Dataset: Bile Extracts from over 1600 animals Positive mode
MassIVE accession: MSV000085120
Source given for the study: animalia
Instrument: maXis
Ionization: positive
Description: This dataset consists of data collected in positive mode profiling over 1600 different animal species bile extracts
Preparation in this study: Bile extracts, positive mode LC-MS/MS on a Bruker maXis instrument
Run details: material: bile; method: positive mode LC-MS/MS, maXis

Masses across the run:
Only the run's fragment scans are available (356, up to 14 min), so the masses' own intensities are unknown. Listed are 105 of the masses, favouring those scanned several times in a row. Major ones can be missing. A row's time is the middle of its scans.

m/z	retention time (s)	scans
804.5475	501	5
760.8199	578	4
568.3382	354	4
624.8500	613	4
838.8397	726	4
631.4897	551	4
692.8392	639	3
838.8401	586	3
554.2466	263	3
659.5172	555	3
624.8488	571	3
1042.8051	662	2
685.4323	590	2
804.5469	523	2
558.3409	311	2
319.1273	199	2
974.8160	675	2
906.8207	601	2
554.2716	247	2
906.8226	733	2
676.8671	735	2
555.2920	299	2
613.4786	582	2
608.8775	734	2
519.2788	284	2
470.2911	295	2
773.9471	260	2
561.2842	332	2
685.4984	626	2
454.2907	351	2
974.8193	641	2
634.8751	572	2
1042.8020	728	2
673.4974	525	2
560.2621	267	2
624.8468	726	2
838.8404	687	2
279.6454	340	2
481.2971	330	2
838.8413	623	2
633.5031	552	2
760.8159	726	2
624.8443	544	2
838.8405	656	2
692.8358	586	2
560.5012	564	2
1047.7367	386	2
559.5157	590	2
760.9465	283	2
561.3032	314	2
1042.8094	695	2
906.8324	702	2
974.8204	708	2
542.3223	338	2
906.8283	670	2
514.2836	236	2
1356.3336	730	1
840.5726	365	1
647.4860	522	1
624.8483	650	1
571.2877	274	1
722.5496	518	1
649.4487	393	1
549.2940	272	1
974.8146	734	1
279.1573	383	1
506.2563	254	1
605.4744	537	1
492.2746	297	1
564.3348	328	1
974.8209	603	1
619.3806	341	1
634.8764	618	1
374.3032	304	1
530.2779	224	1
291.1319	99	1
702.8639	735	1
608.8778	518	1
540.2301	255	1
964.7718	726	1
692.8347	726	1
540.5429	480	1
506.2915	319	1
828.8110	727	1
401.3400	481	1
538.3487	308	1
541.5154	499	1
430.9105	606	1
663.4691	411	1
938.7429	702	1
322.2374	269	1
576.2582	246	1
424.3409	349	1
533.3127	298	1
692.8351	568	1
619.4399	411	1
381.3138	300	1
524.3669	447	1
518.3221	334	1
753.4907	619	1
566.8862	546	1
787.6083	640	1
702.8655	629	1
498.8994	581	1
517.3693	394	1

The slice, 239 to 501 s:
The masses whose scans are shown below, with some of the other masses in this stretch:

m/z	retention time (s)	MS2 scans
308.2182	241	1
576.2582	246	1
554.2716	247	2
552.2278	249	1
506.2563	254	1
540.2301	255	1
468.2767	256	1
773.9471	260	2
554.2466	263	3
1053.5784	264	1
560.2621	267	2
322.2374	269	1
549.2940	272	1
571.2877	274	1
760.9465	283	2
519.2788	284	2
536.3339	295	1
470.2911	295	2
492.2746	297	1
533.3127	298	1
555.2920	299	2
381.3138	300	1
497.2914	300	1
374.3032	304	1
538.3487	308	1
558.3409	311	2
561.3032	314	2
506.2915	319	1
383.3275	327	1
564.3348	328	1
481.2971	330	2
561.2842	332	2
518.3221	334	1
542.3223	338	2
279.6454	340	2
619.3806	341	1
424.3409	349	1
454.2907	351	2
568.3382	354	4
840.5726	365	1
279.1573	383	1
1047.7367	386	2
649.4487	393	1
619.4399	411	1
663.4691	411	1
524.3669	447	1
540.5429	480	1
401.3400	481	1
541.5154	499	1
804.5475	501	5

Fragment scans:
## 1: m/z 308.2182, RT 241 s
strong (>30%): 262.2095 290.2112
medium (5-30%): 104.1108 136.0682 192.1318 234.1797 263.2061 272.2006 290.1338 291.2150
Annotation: C18H30NO3+; most likely C18H29NO3 as [M+H]+. No structure assigned. A better scan would help confirm this. Estimated probability 0.70.
Candidates for C18H29NO3 [M+H]+, with the chance of each: 0.25 O=C(O)CC1(CN2CC3(CCCCC3)CC2=O)CCCCC1 | 0.75 none of these
Peak assignments: 272.2006 C18H26NO+ (loss of 2 H2O) | 290.2112 C18H28NO2+ (loss of H2O)

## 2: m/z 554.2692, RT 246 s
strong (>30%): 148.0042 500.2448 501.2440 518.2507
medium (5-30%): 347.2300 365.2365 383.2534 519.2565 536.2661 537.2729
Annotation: C26H45NNaO8S+; most likely C26H45NO8S as [M+Na]+. No structure assigned. Estimated probability 0.92. Class: Steroids and steroid derivatives. A better scan would help confirm this.
Peak assignments: 365.2365 C18H37O5S+ | 383.2534 C23H36NaO3+ | 501.2440 C23H42NaO8S+ (loss of C3H3N) | 536.2661 C26H43NNaO7S+ (loss of H2O)

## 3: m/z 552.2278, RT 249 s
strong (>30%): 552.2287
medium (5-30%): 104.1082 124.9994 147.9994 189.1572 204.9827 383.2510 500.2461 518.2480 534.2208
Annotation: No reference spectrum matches. No confident formula. Precursor loses H2O to 534.2208. By mass alone: 104.1082 C5H14NO+. Possible markers: 104.1082 (choline).

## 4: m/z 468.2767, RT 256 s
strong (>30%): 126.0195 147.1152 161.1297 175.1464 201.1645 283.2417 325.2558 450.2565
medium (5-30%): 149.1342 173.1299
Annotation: Ion formula C25H42NO5S+; adduct and structure open. Estimated probability 1.00. Class: Steroids and steroid derivatives.
Peak assignments: 126.0195 C5H4NO3+ | 147.1152 C11H15+ | 175.1464 C13H19+ | 201.1645 C15H21+ | 283.2417 C21H31+ | 325.2558 C20H37OS+

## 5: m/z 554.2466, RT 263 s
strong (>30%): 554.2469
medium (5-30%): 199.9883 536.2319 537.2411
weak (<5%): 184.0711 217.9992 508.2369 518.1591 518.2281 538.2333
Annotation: Best ion formula, uncertain: C29H36N3O8+. A better scan would help confirm this.

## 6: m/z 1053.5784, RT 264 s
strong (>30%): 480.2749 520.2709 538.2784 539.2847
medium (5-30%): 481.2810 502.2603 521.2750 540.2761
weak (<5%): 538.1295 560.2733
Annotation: Ion formula C52H90N2NaO14S2+; adduct and structure open. Much of the strong signal is not assigned to this ion.

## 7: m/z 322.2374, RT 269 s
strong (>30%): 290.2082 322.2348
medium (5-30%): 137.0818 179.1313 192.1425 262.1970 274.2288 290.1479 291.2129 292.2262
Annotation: Best ion formula, uncertain: C19H32NO3+. A better scan would help confirm this. Estimated probability 0.78.
Peak assignments: 290.2082 C18H28NO2+ (loss of CH4O) | 292.2262 C18H30NO2+ (loss of CH2O) | 322.2348 precursor

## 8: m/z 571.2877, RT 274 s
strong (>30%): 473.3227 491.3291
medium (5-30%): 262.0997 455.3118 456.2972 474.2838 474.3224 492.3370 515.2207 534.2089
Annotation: Best ion formula, uncertain: C27H48NaO9S+. A better scan would help confirm this. Estimated probability 0.78.
Candidates for C27H48O9S [M+Na]+, with the chance of each: 0.15 5beta-scymnol sulfate, CC(CCC(O)C(CO)COS(=O)(=O)O)C1CCC2C3C(O)CC4CC(O)CCC4(C)C3CC(O)C12C | 0.03 CC(CO)CCCC(C)C1C(O)C(OS(=O)(=O)O)C2C3CC(O)C4(O)CC(O)CCC4(C)C3CCC12C | 0.82 none of these
Peak assignments: 455.3118 C24H48NaO4S+ | 473.3227 C27H46NaO5+ (loss of H2O4S) | 491.3291 C27H48NaO6+ (loss of SO3)

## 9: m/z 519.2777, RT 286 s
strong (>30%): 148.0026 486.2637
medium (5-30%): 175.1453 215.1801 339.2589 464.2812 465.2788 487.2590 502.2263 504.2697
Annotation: Best ion formula, uncertain: C27H44NaO6S+. This ion alone may not settle the call. Much of the strong signal is not assigned to this ion.

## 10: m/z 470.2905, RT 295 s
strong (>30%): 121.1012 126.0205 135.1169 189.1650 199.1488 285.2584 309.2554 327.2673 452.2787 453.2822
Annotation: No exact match. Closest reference: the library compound, CC(CCC(=O)NCCS(=O)(=O)O)C1CCC2C3CCC4CCCCC4(C)C3CC(O)C12C ([M+H]+ 484.3091), shifted by -14.0157 (-CH2). That gives C25H43NO5S ([M+H]+). Suggests one CH2 fewer (demethylated form or lower homolog). The scaffold is a hypothesis.
Peak assignments: 121.1012 C9H13+ | 126.0205 C2H8NO3S+ | 135.1169 C10H15+ | 199.1488 C15H19+ | 309.2554 C23H33+ | 327.2673 C23H35O+ | 452.2787 C25H42NO4S+ (loss of H2O)

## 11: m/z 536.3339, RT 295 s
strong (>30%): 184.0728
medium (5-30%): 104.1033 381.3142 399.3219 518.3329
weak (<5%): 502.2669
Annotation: Likely the lipid PC 18:1 (C26H50NO8P, [M+H]+). Estimated probability 0.83.
Peak assignments: 184.0728 C5H15NO4P+ | 381.3142 C20H46O4P+

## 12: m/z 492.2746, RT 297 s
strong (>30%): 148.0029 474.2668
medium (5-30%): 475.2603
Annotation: Elutes with scan 10, and the two masses fit one molecule, C25H43NO5S, as [M+H]+ there and [M+Na]+ here. That would make the ion C25H43NNaO5S+.
Candidates for C25H43NO5S [M+Na]+, with the chance of each: 0.11 CC(CC(=O)NCCS(=O)(=O)O)C1CCC2C3CCC4CC(O)CCC4(C)C3CCC12C (in silico) | 0.09 CC12CCC3C(CCC4CC(O)CCC43C)C1CCC2CCCC(=O)NCCS(=O)(=O)O | 0.07 CC12CCC3C(C(O)CC4CCCCC43C)C1CCC2CCCC(=O)NCCS(=O)(=O)O | 0.03 CC(CCC(=O)NCCS(=O)(=O)O)C1CCC2C1CCC1C2CCC2CC(O)CCC21C (in silico) | 0.70 none of these
Peak assignments: 474.2668 C25H41NNaO4S+ (loss of H2O)

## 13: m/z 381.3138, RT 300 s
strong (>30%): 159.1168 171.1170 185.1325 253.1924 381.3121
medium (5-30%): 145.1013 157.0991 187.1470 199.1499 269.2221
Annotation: Best ion formula, uncertain: C27H41O+. Estimated probability 0.77.
Candidates for C27H40O [M+H]+, with the chance of each: 0.05 CC(=CC=CC(C)C1CCC2C3=CC=C4CCCCC4(C)C3CCC21C)CO | 0.05 CC(C=CC1CC1C)C1CCC2C3=CC=C4CC(O)CCC4(C)C3CCC21C | 0.05 C=C(C)CC=CC(C)C1CCC2C3=CC=C4CC(O)CCC4(C)C3CCC21C | 0.85 none of these
Peak assignments: 145.1013 C11H13+ | 159.1168 C12H15+ | 171.1170 C13H15+ | 185.1325 C14H17+ | 187.1470 C14H19+ | 253.1924 C19H25+ | 381.3121 precursor

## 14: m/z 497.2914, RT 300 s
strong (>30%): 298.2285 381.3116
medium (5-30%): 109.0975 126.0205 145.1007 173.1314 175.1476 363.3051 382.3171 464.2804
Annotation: Ion formula C27H45O6S+; adduct and structure open. A better scan would help confirm this. Much of the strong signal is not assigned to this ion.

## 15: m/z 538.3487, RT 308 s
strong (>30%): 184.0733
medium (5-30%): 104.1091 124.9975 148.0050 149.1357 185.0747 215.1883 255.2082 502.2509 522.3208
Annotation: Tentatively the lipid PC 18:0 (C26H52NO8P, [M+H]+). Estimated probability 0.61.
Peak assignments: 184.0733 C5H15NO4P+ | 255.2082 C19H27+ | 522.3208 C25H49NO8P+ (loss of CH4)

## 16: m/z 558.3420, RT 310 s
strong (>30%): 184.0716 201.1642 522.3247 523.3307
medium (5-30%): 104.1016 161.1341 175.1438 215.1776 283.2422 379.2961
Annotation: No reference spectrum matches. No confident formula. Precursor loses 2 H2O to 522.3247.

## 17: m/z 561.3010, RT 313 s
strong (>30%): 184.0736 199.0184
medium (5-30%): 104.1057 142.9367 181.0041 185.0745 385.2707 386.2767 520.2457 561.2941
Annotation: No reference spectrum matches. No confident formula. Precursor loses C6H8O6 to 385.2707. By mass alone: 104.1057 C5H14NO+. Possible markers: 104.1057 (choline).

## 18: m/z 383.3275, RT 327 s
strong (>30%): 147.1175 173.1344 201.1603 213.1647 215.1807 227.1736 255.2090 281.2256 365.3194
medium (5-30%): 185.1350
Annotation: Best ion formula, uncertain: C27H43O+. Estimated probability 0.84. Class: Steroids and steroid derivatives. May be an in-source fragment.
Peak assignments: 147.1175 C11H15+ | 213.1647 C16H21+ | 215.1807 C16H23+ | 255.2090 C19H27+ | 281.2256 C21H29+ | 365.3194 C27H41+ (loss of H2O)

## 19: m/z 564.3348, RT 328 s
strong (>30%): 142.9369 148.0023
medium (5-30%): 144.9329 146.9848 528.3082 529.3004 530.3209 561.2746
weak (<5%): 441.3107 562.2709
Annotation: Best ion formula, uncertain: C29H51NNaO6S+. Much of the strong signal is not assigned to this ion.

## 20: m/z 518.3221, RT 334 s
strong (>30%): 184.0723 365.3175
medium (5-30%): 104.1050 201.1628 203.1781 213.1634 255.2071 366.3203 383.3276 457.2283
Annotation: Ion formula C26H49NO7P+; adduct and structure open. Estimated probability 0.95. Class: Glycerophospholipids.
Peak assignments: 184.0723 C5H15NO4P+ | 201.1628 C15H21+ | 203.1781 C15H23+ | 213.1634 C16H21+ | 365.3175 C20H46O3P+

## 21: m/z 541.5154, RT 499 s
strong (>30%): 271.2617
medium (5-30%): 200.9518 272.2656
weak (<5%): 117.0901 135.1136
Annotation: Ion formula C34H69O4+; adduct and structure open. Estimated probability 0.94.
Peak assignments: 117.0901 C6H13O2+ | 271.2617 C17H35O2+

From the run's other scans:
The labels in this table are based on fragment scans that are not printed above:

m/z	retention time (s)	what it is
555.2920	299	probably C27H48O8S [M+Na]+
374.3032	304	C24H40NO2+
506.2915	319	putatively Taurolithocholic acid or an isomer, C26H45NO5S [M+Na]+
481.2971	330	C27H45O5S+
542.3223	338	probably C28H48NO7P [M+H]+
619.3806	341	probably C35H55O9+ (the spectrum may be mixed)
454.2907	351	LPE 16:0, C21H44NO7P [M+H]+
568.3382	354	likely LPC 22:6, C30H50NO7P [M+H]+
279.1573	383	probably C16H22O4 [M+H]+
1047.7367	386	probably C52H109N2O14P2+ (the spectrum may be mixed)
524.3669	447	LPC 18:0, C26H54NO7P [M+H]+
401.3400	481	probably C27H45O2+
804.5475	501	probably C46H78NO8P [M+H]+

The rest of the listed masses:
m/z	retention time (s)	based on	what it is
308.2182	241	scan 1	probably C18H29NO3 [M+H]+
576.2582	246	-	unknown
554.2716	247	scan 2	probably C26H45NO8S [M+Na]+
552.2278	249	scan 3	unknown
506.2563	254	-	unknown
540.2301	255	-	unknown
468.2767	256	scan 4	C25H42NO5S+
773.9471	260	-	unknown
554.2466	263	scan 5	tentatively C29H36N3O8+
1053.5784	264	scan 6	probably C52H90N2NaO14S2+ (the spectrum may be mixed)
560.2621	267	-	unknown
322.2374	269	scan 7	tentatively C19H32NO3+
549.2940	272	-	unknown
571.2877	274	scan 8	tentatively C27H48NaO9S+
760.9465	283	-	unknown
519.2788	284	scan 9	tentatively C27H44NaO6S+ (the spectrum may be mixed)
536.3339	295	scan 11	likely PC 18:1, C26H50NO8P [M+H]+
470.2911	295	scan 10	probably C25H43NO5S [M+H]+
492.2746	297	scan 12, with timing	probably [M+Na]+ of the molecule that gives 470.2911 (C25H43NO5S)
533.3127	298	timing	probably [M+H]+ of the molecule that gives 555.2920 (C27H48O8S)
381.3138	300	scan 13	tentatively C27H41O+
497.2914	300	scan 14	probably C27H45O6S+ (the spectrum may be mixed)
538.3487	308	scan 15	tentatively PC 18:0, C26H52NO8P [M+H]+
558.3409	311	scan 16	unknown
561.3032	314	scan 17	unknown
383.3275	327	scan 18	tentatively C27H43O+
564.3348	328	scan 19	tentatively C29H51NNaO6S+ (the spectrum may be mixed)
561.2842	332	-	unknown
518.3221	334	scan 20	C26H49NO7P+
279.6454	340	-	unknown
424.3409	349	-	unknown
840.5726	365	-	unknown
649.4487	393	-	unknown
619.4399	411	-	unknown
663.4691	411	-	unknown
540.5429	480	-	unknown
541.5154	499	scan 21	C34H69O4+

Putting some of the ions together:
- At 295 s, 2 masses probably come from one molecule, C25H43NO5S: 470.2911 [M+H]+ and 492.2746 [M+Na]+.
- At 299 s, 2 masses probably come from one molecule, C27H48O8S: 555.2920 [M+Na]+ and 533.3127 [M+H]+.